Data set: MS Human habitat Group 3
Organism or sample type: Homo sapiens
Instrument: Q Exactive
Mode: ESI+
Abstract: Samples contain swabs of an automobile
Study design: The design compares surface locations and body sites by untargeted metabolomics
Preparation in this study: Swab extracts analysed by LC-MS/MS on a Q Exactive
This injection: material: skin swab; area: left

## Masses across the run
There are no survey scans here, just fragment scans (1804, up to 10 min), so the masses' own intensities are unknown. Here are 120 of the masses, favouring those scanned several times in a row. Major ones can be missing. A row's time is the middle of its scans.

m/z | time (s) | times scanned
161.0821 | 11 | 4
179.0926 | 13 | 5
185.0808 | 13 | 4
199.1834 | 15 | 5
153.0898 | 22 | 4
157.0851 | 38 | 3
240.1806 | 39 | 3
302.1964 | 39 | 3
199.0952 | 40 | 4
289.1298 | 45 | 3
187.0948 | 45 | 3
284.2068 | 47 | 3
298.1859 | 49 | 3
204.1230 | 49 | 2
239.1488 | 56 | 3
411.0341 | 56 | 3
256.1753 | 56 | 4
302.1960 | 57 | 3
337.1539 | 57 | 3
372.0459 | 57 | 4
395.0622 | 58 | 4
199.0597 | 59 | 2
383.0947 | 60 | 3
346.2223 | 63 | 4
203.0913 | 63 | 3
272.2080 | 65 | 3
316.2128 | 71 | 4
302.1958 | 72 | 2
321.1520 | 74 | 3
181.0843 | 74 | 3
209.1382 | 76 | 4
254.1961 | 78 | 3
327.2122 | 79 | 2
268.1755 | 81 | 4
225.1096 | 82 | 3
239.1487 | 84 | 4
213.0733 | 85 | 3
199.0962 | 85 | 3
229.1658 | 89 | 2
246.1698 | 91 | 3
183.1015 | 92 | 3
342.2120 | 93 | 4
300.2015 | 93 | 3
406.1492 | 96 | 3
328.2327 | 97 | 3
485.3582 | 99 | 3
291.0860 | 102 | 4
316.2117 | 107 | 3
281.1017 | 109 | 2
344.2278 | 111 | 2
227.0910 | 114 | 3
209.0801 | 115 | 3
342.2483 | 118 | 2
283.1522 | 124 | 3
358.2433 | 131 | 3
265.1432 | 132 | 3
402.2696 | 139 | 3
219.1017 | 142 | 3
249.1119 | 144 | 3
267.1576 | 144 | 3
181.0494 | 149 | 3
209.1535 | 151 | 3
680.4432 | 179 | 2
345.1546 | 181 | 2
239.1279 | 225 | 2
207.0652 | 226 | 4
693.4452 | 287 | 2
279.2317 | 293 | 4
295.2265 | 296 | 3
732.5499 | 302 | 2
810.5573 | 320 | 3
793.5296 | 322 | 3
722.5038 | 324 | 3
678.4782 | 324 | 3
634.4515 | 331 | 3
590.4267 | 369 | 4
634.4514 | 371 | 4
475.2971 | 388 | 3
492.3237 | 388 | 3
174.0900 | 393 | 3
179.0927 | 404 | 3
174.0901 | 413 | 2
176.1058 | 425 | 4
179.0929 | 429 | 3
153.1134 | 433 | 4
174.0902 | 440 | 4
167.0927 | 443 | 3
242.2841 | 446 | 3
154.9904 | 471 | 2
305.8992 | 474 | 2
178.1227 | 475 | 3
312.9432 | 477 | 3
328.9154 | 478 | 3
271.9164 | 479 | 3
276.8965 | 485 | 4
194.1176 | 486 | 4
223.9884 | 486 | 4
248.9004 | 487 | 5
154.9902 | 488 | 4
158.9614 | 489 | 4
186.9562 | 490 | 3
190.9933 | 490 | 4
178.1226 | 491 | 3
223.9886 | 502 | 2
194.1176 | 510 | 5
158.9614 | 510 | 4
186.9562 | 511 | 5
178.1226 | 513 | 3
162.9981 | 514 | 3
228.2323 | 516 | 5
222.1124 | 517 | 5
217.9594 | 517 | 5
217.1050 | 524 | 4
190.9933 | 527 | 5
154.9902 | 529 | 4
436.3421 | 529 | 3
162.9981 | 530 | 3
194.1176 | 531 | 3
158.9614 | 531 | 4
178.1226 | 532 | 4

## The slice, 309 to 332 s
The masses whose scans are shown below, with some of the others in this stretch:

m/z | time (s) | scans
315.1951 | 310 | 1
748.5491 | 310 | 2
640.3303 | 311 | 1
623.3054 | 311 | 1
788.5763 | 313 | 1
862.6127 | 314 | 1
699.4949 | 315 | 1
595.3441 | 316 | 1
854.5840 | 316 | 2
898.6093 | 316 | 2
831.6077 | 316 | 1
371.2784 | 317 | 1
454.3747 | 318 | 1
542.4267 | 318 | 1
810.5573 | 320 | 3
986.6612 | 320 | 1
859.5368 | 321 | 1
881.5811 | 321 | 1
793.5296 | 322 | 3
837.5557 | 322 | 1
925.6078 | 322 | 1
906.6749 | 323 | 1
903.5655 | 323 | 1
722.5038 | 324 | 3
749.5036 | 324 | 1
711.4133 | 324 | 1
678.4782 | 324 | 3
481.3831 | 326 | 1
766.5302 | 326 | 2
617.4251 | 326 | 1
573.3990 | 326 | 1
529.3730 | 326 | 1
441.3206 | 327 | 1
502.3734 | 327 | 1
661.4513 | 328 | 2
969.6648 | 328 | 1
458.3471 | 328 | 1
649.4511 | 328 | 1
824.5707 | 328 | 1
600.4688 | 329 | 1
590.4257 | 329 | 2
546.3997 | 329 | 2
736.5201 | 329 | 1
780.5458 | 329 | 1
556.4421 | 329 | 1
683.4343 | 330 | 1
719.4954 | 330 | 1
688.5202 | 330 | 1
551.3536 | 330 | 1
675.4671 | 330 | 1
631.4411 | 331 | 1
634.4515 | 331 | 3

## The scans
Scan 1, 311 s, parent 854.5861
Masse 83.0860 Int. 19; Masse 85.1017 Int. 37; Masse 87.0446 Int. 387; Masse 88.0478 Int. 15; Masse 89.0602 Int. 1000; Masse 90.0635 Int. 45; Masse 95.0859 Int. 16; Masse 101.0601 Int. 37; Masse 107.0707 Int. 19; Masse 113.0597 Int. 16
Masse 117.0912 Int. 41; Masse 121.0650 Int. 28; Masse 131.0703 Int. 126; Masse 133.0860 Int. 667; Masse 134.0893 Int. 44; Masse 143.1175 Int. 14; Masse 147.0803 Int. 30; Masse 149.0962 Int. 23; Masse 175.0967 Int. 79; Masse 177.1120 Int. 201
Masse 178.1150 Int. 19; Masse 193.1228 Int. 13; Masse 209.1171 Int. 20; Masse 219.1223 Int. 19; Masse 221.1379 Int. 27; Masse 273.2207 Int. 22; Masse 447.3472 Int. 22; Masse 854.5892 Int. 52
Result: Tentatively CCCCCCCCCc1ccc(OCCOCCOCCOCCOCCOCCOCCOCCOCCOCCOCCOCCOCCOCCO)cc1 or a related isomer (C43H80O15, [M+NH4]+).
Chance of each structure for C43H80O15 [M+NH4]+:
CCCCCCCCCc1ccc(OCCOCCOCCOCCOCCOCCOCCOCCOCCOCCOCCOCCOCCOCCO)cc1, p=0.33
CCC(C)CCC(CC)c1ccc(OCCOCCOCCOCCOCCOCCOCCOCCOCCOCCOCCOCCOCCOCCO)cc1, p=0.06
CCCCCCC(C)(C)c1ccc(OCCOCCOCCOCCOCCOCCOCCOCCOCCOCCOCCOCCOCCOCCO)cc1, p=0.04
other, p=0.57

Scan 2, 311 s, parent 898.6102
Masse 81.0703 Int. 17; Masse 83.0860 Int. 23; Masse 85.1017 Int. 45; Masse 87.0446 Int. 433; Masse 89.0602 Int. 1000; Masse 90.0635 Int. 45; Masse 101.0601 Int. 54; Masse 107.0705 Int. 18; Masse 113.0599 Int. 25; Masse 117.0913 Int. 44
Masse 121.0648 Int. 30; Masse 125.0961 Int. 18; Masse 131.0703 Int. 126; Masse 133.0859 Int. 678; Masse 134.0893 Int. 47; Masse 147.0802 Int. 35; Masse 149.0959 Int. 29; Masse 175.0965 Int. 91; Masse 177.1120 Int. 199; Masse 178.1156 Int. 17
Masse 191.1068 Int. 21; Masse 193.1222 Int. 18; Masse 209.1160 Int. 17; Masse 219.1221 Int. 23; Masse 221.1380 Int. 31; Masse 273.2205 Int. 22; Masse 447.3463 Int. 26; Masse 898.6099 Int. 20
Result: Likely formula C45H84O16 ([M+NH4]+, ion C45H88NO16+).
Chance of each structure for C45H84O16 [M+NH4]+:
CCCCCCCCCc1ccc(OCCOCCOCCOCCOCCOCCOCCOCCOCCOCCOCCOCCOCCOCCOCCO)cc1, p=0.44
CCCCCCC(C)(C)c1ccc(OCCOCCOCCOCCOCCOCCOCCOCCOCCOCCOCCOCCOCCOCCOCCO)cc1, p=0.07
CCC(C)CCC(CC)c1ccc(OCCOCCOCCOCCOCCOCCOCCOCCOCCOCCOCCOCCOCCOCCOCCO)cc1, p=0.05
CCCCCCCCCc1ccccc1OCCOCCOCCOCCOCCOCCOCCOCCOCCOCCOCCOCCOCCOCCOCCO, p=0.04
other, p=0.40

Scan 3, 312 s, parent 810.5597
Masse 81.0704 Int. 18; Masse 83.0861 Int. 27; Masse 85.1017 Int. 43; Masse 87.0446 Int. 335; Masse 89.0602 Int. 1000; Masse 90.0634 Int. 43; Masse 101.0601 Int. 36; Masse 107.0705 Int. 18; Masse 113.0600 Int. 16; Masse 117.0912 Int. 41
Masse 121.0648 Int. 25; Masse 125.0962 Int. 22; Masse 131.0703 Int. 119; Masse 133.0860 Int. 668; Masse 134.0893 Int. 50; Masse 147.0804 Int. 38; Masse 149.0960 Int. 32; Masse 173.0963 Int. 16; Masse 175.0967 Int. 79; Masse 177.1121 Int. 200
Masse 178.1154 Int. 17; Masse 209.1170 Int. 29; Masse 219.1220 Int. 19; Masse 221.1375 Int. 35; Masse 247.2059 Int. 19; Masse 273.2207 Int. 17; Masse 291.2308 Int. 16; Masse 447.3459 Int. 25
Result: Tentatively CCCCCCCCCc1ccc(OCCOCCOCCOCCOCCOCCOCCOCCOCCOCCOCCOCCOCCO)cc1 or a related isomer (C41H76O14, [M+NH4]+).
Chance of each structure for C41H76O14 [M+NH4]+:
CCCCCCCCCc1ccc(OCCOCCOCCOCCOCCOCCOCCOCCOCCOCCOCCOCCOCCO)cc1, p=0.23
CCCCCCC(C)(C)c1ccc(OCCOCCOCCOCCOCCOCCOCCOCCOCCOCCOCCOCCOCCO)cc1, p=0.05
CCC(C)CCC(CC)c1ccc(OCCOCCOCCOCCOCCOCCOCCOCCOCCOCCOCCOCCOCCO)cc1, p=0.05
CCCCCC(C)(CC)c1ccc(OCCOCCOCCOCCOCCOCCOCCOCCOCCOCCOCCOCCOCCO)cc1, p=0.03
other, p=0.64

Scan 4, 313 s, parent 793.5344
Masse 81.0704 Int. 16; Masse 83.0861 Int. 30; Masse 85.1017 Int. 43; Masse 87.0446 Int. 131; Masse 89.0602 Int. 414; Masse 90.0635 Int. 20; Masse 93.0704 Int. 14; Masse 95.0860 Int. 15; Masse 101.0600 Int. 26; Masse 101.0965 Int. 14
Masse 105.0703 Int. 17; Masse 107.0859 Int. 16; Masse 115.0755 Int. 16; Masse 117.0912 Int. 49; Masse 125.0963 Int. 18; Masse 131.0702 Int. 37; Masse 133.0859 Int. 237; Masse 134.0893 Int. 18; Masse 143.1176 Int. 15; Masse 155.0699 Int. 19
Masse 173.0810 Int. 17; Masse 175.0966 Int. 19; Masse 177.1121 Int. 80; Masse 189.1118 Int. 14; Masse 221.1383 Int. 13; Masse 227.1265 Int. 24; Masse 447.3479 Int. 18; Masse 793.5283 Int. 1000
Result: Appears at about the same time as scan 3, and together they fit one molecule, C41H76O14, as [M+NH4]+ there and [M+H]+ here. Going by this scan only: Small ions: 131.0702 C6H11O3+, 117.0912 C6H13O2+, 89.0602 C4H9O2+, 87.0446 C4H7O2+, 85.1017 C6H13+. Formula: undetermined. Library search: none.

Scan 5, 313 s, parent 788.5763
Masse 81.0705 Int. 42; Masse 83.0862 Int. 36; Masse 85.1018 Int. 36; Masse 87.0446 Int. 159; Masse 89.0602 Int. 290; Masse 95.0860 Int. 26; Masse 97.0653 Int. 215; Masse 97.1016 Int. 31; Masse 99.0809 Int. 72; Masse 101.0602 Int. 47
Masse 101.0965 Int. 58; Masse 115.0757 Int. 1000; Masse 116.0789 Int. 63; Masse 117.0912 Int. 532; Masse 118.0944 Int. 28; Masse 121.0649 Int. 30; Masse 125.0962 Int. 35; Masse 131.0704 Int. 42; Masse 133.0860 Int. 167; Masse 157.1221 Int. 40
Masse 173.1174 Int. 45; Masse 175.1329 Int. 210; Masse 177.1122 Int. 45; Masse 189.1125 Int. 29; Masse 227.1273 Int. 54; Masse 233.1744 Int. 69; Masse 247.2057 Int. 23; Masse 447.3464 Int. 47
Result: Best ion formula, uncertain: C39H82NO14+.
Chance of each structure for C39H78O14 [M+NH4]+:
CC(O)COC(C)COC(C)COC(C)COC(C)COC(C)COC(C)COC(C)COC(C)COC(C)COC(C)COC(C)COCC1CO1 (in silico), p=0.16
other, p=0.84

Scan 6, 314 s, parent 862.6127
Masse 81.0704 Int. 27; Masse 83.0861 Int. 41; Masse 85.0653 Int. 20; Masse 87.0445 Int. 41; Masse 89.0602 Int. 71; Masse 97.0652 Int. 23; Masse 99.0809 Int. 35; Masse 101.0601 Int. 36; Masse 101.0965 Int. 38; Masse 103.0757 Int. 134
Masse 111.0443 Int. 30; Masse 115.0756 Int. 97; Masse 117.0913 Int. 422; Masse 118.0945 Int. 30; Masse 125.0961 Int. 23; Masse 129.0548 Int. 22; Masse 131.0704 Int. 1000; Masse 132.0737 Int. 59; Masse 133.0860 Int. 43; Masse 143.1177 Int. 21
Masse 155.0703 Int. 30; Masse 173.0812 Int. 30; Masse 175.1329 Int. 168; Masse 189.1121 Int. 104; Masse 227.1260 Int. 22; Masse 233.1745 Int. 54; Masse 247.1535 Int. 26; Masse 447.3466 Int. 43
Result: Best ion formula, uncertain: C42H88NO16+.
Chance of each structure for C42H84O16 [M+NH4]+:
CC(O)COC(C)COC(C)COC(C)COC(C)COC(C)COC(C)COC(C)COC(C)COC(C)COC(C)COC(C)COC(C)COC(C)C(=O)O (in silico), p=0.08
CC(O)COC(C)COC(C)COC(C)COC(C)COC(C)COC(C)COC(C)COC(C)COC(C)COC(C)COC(C)COC(C)COCCC(=O)O, p=0.05
other, p=0.87

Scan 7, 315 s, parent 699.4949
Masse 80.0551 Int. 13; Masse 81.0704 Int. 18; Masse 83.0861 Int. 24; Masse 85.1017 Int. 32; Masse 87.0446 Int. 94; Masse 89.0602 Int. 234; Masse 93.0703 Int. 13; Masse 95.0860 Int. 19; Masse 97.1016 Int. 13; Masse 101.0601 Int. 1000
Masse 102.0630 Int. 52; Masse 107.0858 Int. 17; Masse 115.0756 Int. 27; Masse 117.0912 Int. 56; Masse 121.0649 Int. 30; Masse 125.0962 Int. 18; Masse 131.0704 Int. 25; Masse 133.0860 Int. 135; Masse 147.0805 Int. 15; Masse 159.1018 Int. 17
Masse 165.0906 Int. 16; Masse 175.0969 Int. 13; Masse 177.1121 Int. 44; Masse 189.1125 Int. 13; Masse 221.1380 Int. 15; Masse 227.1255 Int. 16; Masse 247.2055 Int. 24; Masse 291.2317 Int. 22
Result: Best ion formula, uncertain: C39H72O8P+. This spectrum alone may not be enough to confirm it.

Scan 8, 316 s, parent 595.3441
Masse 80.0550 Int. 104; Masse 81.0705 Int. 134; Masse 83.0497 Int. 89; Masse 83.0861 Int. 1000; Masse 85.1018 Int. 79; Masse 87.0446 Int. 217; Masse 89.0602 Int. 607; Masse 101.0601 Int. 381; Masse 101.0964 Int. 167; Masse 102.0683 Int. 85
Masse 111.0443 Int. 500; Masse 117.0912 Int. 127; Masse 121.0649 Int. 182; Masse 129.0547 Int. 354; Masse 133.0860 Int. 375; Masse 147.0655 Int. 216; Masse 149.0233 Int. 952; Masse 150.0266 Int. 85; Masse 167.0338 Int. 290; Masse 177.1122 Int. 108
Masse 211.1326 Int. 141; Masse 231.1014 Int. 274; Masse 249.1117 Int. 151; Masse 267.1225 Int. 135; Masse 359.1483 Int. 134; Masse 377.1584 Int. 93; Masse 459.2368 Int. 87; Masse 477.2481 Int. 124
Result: Small ions: 129.0547 C6H9O3+, 111.0443 C6H7O2+, 101.0601 C5H9O2+, 89.0602 C4H9O2+, 83.0861 C6H11+. Ranked ion formulas (unconfirmed): C30H52NaO10+ 0.26. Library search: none.

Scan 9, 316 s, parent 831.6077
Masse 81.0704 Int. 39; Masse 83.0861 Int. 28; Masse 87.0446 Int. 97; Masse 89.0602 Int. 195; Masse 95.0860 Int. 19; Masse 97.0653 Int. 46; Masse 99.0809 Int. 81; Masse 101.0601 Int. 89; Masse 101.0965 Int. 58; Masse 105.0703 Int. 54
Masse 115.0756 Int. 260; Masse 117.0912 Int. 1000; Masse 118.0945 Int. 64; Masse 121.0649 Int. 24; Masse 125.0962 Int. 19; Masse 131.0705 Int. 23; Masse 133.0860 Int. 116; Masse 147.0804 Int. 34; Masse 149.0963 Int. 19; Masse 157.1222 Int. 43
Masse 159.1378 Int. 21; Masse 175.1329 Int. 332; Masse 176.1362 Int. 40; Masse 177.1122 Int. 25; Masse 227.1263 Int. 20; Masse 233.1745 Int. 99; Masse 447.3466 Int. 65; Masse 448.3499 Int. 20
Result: Small ions: 117.0912 C6H13O2+, 115.0756 C6H11O2+, 101.0601 C5H9O2+, 89.0602 C4H9O2+, 87.0446 C4H7O2+. Formula: undetermined. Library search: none.

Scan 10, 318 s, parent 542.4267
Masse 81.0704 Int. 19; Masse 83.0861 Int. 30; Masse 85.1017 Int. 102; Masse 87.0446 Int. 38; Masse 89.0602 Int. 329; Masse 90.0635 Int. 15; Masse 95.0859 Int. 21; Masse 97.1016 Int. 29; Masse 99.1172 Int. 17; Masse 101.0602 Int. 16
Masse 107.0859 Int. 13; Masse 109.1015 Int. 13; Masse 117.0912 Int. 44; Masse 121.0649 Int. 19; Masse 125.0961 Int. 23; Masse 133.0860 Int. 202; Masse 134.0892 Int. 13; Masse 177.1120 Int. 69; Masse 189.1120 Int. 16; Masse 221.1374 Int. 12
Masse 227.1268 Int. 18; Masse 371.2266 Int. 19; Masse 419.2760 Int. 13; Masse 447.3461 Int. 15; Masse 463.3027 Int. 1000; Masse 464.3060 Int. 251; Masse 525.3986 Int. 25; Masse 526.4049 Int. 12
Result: Likely formula C27H56O9 ([M+NH4]+, ion C27H60NO9+). Some main peaks are unassigned, so the spectrum may be mixed.

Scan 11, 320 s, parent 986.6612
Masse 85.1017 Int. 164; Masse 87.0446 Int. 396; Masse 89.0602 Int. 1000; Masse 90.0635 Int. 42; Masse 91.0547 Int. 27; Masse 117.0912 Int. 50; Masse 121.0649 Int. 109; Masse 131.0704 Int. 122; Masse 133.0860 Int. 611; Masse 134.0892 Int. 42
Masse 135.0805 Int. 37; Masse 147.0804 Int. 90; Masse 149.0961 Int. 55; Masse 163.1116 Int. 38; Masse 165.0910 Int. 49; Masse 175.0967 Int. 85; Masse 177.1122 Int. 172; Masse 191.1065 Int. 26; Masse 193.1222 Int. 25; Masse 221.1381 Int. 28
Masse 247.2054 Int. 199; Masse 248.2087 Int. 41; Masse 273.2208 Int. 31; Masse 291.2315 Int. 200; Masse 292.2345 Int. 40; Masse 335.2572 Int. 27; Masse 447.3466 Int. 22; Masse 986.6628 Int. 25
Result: Tentatively CCCCCCCCCc1ccc(OCCOCCOCCOCCOCCOCCOCCOCCOCCOCCOCCOCCOCCOCCOCCOCCOCCO)cc1 (C49H92O18, [M+NH4]+).
Chance of each structure for C49H92O18 [M+NH4]+:
CCCCCCCCCc1ccc(OCCOCCOCCOCCOCCOCCOCCOCCOCCOCCOCCOCCOCCOCCOCCOCCOCCO)cc1, p=0.60
other, p=0.40

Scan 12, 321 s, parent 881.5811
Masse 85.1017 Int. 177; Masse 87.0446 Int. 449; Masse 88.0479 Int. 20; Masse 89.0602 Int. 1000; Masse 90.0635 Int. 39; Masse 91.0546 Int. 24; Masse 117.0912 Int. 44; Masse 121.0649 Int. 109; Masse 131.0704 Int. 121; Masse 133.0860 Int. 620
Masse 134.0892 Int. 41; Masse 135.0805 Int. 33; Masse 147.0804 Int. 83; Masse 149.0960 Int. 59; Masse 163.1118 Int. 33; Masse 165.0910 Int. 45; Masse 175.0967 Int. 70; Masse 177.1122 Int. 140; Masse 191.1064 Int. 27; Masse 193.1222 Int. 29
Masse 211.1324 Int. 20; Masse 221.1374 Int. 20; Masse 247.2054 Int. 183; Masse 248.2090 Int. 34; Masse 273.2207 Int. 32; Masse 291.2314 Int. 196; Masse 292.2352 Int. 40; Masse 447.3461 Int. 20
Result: Tentatively CCCCCCCCCc1ccc(OCCOCCOCCOCCOCCOCCOCCOCCOCCOCCOCCOCCOCCOCCOCCO)cc1 or a related isomer (C45H84O16, [M+H]+).
Chance of each structure for C45H84O16 [M+H]+:
CCCCCCCCCc1ccc(OCCOCCOCCOCCOCCOCCOCCOCCOCCOCCOCCOCCOCCOCCOCCO)cc1, p=0.41
CCC(C)CCC(CC)c1ccc(OCCOCCOCCOCCOCCOCCOCCOCCOCCOCCOCCOCCOCCOCCOCCO)cc1, p=0.04
other, p=0.55

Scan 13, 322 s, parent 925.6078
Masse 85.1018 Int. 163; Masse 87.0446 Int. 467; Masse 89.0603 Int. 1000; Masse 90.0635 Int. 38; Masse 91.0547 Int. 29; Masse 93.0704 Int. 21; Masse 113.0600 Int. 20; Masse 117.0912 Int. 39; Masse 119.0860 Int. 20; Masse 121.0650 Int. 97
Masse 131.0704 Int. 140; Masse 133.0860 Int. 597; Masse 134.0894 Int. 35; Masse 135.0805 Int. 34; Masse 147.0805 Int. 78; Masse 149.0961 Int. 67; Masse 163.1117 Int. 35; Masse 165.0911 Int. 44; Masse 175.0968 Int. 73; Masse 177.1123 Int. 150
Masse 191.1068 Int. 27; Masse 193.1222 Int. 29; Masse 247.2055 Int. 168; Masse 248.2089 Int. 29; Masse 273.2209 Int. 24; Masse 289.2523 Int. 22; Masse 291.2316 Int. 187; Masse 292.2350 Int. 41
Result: Tentatively CCCCCCCCCc1ccc(OCCOCCOCCOCCOCCOCCOCCOCCOCCOCCOCCOCCOCCOCCOCCOCCO)cc1 (C47H88O17, [M+H]+).
Chance of each structure for C47H88O17 [M+H]+:
CCCCCCCCCc1ccc(OCCOCCOCCOCCOCCOCCOCCOCCOCCOCCOCCOCCOCCOCCOCCOCCO)cc1, p=0.57
other, p=0.43

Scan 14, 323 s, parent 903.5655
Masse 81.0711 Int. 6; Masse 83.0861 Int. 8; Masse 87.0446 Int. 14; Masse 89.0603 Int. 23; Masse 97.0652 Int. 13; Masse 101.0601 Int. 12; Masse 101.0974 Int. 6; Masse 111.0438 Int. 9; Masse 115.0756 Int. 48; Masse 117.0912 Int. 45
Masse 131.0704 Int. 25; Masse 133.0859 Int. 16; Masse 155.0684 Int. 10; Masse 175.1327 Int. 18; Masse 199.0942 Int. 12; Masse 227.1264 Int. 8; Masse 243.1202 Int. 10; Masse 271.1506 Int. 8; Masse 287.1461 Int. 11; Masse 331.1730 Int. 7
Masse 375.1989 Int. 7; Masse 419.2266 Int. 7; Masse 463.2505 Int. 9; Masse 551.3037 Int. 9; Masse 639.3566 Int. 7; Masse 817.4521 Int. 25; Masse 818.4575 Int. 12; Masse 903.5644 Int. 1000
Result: Appears at about the same time as scan 12, and the two masses fit one molecule, C45H84O16, as [M+H]+ there and [M+Na]+ here. Tentatively CCCCCCCCCc1ccc(OCCOCCOCCOCCOCCOCCOCCOCCOCCOCCOCCOCCOCCOCCOCCO)cc1 or a related isomer (C45H84O16, [M+Na]+). Another ion of the same compound would help confirm this.

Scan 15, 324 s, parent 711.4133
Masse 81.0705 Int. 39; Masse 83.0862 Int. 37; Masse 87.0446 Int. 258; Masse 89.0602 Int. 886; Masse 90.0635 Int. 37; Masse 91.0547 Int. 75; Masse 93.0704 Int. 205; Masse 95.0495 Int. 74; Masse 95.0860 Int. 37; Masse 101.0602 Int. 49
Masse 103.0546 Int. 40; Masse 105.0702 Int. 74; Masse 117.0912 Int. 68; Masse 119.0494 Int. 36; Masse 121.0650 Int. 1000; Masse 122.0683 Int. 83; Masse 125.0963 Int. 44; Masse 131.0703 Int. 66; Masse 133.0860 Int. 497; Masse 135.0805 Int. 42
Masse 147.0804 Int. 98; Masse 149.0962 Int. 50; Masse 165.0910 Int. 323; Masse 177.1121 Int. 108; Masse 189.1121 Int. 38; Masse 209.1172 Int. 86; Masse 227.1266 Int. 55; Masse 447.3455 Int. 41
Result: Tentatively OCCOCCOCCOCCOCCOCCOCCOCCOCCOCCOCCOCCOCCOCCOc1ccccc1 (C34H62O15, [M+H]+).
Chance of each structure for C34H62O15 [M+H]+:
OCCOCCOCCOCCOCCOCCOCCOCCOCCOCCOCCOCCOCCOCCOc1ccccc1, p=0.62
other, p=0.38

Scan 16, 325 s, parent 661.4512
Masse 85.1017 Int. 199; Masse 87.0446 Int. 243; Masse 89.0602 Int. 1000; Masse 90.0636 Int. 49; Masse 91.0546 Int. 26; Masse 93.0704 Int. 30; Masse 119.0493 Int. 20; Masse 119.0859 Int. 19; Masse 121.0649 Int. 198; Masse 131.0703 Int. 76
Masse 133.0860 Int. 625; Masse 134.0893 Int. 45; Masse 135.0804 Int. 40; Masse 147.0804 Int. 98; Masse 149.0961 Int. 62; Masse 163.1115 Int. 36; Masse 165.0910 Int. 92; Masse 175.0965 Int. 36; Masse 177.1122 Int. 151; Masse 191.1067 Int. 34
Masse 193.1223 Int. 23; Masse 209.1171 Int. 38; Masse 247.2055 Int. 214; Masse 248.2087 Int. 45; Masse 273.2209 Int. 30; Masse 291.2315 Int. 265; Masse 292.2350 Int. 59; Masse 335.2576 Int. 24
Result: Tentatively CCCCCCCCCc1ccc(OCCOCCOCCOCCOCCOCCOCCOCCOCCOCCO)cc1 or a related isomer (C35H64O11, [M+H]+). Class: Phenol ethers.
Chance of each structure for C35H64O11 [M+H]+:
CCCCCCCCCc1ccc(OCCOCCOCCOCCOCCOCCOCCOCCOCCOCCO)cc1, p=0.28
CC(C)C(C)CC(C)(C)c1ccc(OCCOCCOCCOCCOCCOCCOCCOCCOCCOCCO)cc1, p=0.07
CCCCCCC(C)(C)c1ccc(OCCOCCOCCOCCOCCOCCOCCOCCOCCOCCO)cc1, p=0.03
CCC(C)CCC(CC)c1ccc(OCCOCCOCCOCCOCCOCCOCCOCCOCCOCCO)cc1, p=0.03
CC(C)CCCCCCc1ccc(OCCOCCOCCOCCOCCOCCOCCOCCOCCOCCO)cc1, p=0.03
other, p=0.56

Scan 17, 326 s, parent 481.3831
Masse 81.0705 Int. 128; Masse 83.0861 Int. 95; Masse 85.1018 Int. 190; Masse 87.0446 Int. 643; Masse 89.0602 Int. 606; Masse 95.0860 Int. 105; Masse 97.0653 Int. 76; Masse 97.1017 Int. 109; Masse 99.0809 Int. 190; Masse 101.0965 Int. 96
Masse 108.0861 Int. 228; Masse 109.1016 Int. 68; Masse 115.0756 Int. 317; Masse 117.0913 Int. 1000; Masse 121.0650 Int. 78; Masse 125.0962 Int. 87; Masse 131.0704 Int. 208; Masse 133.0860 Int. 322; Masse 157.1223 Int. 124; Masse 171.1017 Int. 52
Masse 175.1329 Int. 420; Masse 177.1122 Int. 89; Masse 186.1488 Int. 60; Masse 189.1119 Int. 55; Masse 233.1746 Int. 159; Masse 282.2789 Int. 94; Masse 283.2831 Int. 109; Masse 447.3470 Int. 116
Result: Small ions: 131.0704 C6H11O3+, 117.0913 C6H13O2+, 115.0756 C6H11O2+, 89.0602 C4H9O2+, 87.0446 C4H7O2+. Ranked ion formulas (unconfirmed): C24H53N2O7+ 0.12. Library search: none.

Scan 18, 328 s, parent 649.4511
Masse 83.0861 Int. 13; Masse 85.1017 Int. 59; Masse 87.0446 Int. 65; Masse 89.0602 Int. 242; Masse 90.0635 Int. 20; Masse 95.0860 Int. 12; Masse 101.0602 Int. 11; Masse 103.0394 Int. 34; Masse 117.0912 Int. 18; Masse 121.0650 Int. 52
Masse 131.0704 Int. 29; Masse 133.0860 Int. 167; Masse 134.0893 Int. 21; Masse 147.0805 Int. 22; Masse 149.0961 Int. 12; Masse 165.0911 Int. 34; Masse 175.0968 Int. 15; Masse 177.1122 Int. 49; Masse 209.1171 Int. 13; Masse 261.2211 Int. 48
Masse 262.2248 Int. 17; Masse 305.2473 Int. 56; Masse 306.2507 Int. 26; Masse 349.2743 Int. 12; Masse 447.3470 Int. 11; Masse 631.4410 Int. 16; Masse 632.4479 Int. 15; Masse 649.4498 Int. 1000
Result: Tentatively CCCCCCCCCCCCOCCOCCOCCOCCOCCOCCOCCOCCOCCOCCO or a related isomer (C32H66O11, [M+Na]+). Class: Organooxygen compounds. Another ion of the same compound would help confirm this.

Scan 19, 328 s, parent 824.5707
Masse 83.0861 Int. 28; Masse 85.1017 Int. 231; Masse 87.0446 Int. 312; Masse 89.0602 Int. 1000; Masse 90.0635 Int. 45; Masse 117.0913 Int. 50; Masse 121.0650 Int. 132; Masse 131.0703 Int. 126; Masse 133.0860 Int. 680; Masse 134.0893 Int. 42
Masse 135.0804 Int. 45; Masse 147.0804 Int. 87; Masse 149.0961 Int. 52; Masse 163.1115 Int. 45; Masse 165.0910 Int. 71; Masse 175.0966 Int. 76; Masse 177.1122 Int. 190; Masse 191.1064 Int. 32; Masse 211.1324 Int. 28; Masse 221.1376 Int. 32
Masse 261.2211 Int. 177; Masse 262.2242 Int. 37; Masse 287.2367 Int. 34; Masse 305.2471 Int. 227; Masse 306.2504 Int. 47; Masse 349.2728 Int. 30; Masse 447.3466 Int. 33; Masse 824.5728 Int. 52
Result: Likely formula C42H78O14 ([M+NH4]+, ion C42H82NO14+).
Chance of each structure for C42H78O14 [M+NH4]+:
CCCCCCCCCCc1ccc(OCCOCCOCCOCCOCCOCCOCCOCCOCCOCCOCCOCCOCCO)cc1 (in silico), p=0.13
other, p=0.87

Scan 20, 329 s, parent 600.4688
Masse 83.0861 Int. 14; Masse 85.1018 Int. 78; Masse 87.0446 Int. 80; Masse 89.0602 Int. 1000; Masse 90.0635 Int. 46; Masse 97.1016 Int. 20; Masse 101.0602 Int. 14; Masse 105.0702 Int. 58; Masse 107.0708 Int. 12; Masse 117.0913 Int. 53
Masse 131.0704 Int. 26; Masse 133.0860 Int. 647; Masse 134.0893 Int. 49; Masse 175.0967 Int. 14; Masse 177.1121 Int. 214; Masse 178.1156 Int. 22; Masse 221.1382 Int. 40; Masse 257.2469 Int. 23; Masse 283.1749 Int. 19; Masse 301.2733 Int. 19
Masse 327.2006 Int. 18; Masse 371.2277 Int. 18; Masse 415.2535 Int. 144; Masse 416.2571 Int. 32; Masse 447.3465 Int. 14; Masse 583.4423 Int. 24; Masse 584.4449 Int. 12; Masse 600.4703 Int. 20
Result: [M+NH4]+ of C30H62O10; probably Polidocanol, CCCCCCCCCCCCOCCOCCOCCOCCOCCOCCOCCOCCOCCO or a near isomer.

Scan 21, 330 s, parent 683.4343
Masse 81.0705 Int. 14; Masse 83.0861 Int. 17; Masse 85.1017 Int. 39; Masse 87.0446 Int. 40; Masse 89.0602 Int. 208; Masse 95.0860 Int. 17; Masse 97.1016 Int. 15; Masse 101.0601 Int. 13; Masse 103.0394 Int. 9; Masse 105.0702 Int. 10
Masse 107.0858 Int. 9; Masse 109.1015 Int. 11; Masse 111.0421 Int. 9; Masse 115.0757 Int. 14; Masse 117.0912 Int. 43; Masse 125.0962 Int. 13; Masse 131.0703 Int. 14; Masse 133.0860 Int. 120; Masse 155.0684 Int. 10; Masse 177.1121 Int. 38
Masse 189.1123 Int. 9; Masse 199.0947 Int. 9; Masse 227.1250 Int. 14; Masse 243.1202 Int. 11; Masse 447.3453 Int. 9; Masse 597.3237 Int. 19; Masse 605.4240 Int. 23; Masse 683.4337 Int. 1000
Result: Appears at about the same time as scan 16, and together they fit one molecule, C35H64O11, as [M+H]+ there and [M+Na]+ here. Tentatively CCCCCCCCCc1ccc(OCCOCCOCCOCCOCCOCCOCCOCCOCCOCCO)cc1 or a related isomer (C35H64O11, [M+Na]+). Another ion of the same compound would help confirm this.

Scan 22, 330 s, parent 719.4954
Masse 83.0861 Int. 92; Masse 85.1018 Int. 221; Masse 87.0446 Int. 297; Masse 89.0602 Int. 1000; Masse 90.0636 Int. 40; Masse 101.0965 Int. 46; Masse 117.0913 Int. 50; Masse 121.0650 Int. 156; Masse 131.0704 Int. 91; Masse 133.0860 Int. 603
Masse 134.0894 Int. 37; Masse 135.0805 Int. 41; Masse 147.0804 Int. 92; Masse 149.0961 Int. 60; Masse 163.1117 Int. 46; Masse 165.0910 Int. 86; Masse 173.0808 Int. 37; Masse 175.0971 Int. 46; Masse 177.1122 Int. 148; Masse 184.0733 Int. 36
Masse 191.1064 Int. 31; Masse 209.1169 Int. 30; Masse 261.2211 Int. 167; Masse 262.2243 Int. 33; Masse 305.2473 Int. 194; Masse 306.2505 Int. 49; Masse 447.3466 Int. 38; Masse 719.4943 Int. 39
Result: Likely formula C38H70O12 ([M+H]+, ion C38H71O12+).
Chance of each structure for C38H70O12 [M+H]+:
CCCCCCCCCCc1ccc(OCCOCCOCCOCCOCCOCCOCCOCCOCCOCCOCCO)cc1 (in silico), p=0.14
other, p=0.86

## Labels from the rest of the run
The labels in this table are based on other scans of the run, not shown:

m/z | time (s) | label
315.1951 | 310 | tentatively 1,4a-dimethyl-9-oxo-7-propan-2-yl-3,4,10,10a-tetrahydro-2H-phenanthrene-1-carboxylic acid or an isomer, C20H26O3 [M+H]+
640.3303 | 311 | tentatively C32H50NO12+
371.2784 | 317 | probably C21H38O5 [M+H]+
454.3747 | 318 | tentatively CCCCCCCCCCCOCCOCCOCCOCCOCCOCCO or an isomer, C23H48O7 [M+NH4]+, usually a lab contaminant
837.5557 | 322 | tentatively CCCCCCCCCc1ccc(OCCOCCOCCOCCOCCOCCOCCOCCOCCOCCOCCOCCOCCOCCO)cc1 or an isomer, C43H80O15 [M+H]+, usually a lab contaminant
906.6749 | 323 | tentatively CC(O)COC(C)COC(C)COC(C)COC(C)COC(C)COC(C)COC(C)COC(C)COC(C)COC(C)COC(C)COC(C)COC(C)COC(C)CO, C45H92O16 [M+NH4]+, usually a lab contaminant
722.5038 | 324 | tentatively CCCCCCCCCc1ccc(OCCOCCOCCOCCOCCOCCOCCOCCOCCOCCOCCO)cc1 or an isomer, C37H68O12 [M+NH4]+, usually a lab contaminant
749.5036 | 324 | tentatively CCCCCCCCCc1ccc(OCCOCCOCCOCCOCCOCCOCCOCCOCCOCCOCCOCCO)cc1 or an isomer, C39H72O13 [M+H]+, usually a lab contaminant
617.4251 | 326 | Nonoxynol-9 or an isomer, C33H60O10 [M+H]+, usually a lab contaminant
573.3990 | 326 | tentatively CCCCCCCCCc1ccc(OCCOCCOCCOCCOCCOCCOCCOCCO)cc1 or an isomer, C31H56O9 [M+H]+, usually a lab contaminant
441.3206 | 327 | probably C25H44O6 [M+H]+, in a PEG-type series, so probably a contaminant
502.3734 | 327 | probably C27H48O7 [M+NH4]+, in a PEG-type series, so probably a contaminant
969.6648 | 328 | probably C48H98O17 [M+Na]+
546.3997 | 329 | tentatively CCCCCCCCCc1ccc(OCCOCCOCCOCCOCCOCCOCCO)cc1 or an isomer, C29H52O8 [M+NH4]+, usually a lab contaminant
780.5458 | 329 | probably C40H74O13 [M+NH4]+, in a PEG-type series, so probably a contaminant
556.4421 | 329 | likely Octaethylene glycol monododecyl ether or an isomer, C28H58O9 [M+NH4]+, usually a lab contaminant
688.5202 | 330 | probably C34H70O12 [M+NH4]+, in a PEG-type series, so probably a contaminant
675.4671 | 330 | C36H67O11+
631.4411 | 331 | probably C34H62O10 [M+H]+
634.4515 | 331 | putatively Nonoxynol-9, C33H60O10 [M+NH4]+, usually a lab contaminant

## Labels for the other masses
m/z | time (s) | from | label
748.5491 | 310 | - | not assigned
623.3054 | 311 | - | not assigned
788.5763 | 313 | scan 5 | tentatively C39H82NO14+
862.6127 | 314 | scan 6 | tentatively C42H88NO16+
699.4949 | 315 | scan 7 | tentatively C39H72O8P+
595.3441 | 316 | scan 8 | not assigned
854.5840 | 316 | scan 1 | tentatively CCCCCCCCCc1ccc(OCCOCCOCCOCCOCCOCCOCCOCCOCCOCCOCCOCCOCCOCCO)cc1 or an isomer, C43H80O15 [M+NH4]+, usually a lab contaminant
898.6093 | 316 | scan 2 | probably C45H84O16 [M+NH4]+, in a PEG-type series, so probably a contaminant
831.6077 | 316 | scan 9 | not assigned
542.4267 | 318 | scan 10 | probably C27H56O9 [M+NH4]+ (the spectrum may be mixed)
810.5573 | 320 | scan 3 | tentatively CCCCCCCCCc1ccc(OCCOCCOCCOCCOCCOCCOCCOCCOCCOCCOCCOCCOCCO)cc1 or an isomer, C41H76O14 [M+NH4]+, usually a lab contaminant
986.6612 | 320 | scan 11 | tentatively CCCCCCCCCc1ccc(OCCOCCOCCOCCOCCOCCOCCOCCOCCOCCOCCOCCOCCOCCOCCOCCOCCO)cc1, C49H92O18 [M+NH4]+, usually a lab contaminant
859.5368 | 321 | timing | probably [M+Na]+ of the molecule that gives 837.5557 (C43H80O15), usually a lab contaminant
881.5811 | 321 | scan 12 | tentatively CCCCCCCCCc1ccc(OCCOCCOCCOCCOCCOCCOCCOCCOCCOCCOCCOCCOCCOCCOCCO)cc1 or an isomer, C45H84O16 [M+H]+, usually a lab contaminant
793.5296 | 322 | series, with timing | probably [M+H]+ of the molecule that gives 810.5573 (C41H76O14), usually a lab contaminant
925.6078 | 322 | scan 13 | tentatively CCCCCCCCCc1ccc(OCCOCCOCCOCCOCCOCCOCCOCCOCCOCCOCCOCCOCCOCCOCCOCCO)cc1, C47H88O17 [M+H]+, usually a lab contaminant
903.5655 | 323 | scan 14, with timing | probably [M+Na]+ of the molecule that gives 881.5811 (C45H84O16), usually a lab contaminant
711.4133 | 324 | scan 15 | tentatively OCCOCCOCCOCCOCCOCCOCCOCCOCCOCCOCCOCCOCCOCCOc1ccccc1, C34H62O15 [M+H]+, usually a lab contaminant
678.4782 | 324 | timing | probably [M+NH4]+ of the molecule that gives 661.4513 (C35H64O11), usually a lab contaminant
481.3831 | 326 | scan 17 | not assigned
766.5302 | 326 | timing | probably [M+NH4]+ of the molecule that gives 749.5036 (C39H72O13), usually a lab contaminant
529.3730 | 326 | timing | probably [M+H]+ of the molecule that gives 546.3997 (tentatively CCCCCCCCCc1ccc(OCCOCCOCCOCCOCCOCCOCCO)cc1 or an isomer), usually a lab contaminant
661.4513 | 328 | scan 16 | tentatively CCCCCCCCCc1ccc(OCCOCCOCCOCCOCCOCCOCCOCCOCCOCCO)cc1 or an isomer, C35H64O11 [M+H]+, usually a lab contaminant
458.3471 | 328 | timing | probably [M+NH4]+ of the molecule that gives 441.3206 (C25H44O6), in a PEG-type series, so probably a contaminant
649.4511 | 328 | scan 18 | tentatively CCCCCCCCCCCCOCCOCCOCCOCCOCCOCCOCCOCCOCCOCCO or an isomer, C32H66O11 [M+Na]+, usually a lab contaminant
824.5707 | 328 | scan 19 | probably C42H78O14 [M+NH4]+, in a PEG-type series, so probably a contaminant
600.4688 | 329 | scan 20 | likely Polidocanol or an isomer, C30H62O10 [M+NH4]+, usually a lab contaminant
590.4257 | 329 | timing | probably [M+NH4]+ of the molecule that gives 573.3990 (tentatively CCCCCCCCCc1ccc(OCCOCCOCCOCCOCCOCCOCCOCCO)cc1 or an isomer), usually a lab contaminant
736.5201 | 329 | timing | probably [M+NH4]+ of the molecule that gives 719.4954 (C38H70O12)
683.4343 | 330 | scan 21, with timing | probably [M+Na]+ of the molecule that gives 661.4513 (C35H64O11), usually a lab contaminant
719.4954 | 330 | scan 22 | probably C38H70O12 [M+H]+
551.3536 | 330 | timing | probably [M+Na]+ of the molecule that gives 546.3997 (tentatively CCCCCCCCCc1ccc(OCCOCCOCCOCCOCCOCCOCCO)cc1 or an isomer), usually a lab contaminant

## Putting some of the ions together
- At 320 s, 2 masses probably come from one molecule, tentatively CCCCCCCCCc1ccc(OCCOCCOCCOCCOCCOCCOCCOCCOCCOCCOCCOCCOCCO)cc1 or an isomer (C41H76O14), usually a lab contaminant: 810.5573 [M+NH4]+ and 793.5296 [M+H]+.
- At 321 s, 2 masses probably come from one molecule, tentatively CCCCCCCCCc1ccc(OCCOCCOCCOCCOCCOCCOCCOCCOCCOCCOCCOCCOCCOCCOCCO)cc1 or an isomer (C45H84O16), usually a lab contaminant: 881.5811 [M+H]+ and 903.5655 [M+Na]+.
- At 322 s, 2 masses probably come from one molecule, tentatively CCCCCCCCCc1ccc(OCCOCCOCCOCCOCCOCCOCCOCCOCCOCCOCCOCCOCCOCCO)cc1 or an isomer (C43H80O15), usually a lab contaminant: 837.5557 [M+H]+ and 859.5368 [M+Na]+.
- At 324 s, 2 masses probably come from one molecule, tentatively CCCCCCCCCc1ccc(OCCOCCOCCOCCOCCOCCOCCOCCOCCOCCOCCOCCO)cc1 or an isomer (C39H72O13), usually a lab contaminant: 749.5036 [M+H]+ and 766.5302 [M+NH4]+.
- At 326 s, 2 masses probably come from one molecule, tentatively CCCCCCCCCc1ccc(OCCOCCOCCOCCOCCOCCOCCOCCO)cc1 or an isomer (C31H56O9), usually a lab contaminant: 573.3990 [M+H]+ and 590.4257 [M+NH4]+.
- At 327 s, 2 masses probably come from one molecule, C25H44O6, in a PEG-type series, so probably a contaminant: 441.3206 [M+H]+ and 458.3471 [M+NH4]+.
- At 328 s, 3 masses probably come from one molecule, tentatively CCCCCCCCCc1ccc(OCCOCCOCCOCCOCCOCCOCCOCCOCCOCCO)cc1 or an isomer (C35H64O11), usually a lab contaminant: 661.4513 [M+H]+, 683.4343 [M+Na]+ and 678.4782 [M+NH4]+.
- At 329 s, 3 masses probably come from one molecule, tentatively CCCCCCCCCc1ccc(OCCOCCOCCOCCOCCOCCOCCO)cc1 or an isomer (C29H52O8), usually a lab contaminant: 546.3997 [M+NH4]+, 529.3730 [M+H]+ and 551.3536 [M+Na]+.
- At 330 s, 2 masses probably come from one molecule, C38H70O12: 719.4954 [M+H]+ and 736.5201 [M+NH4]+.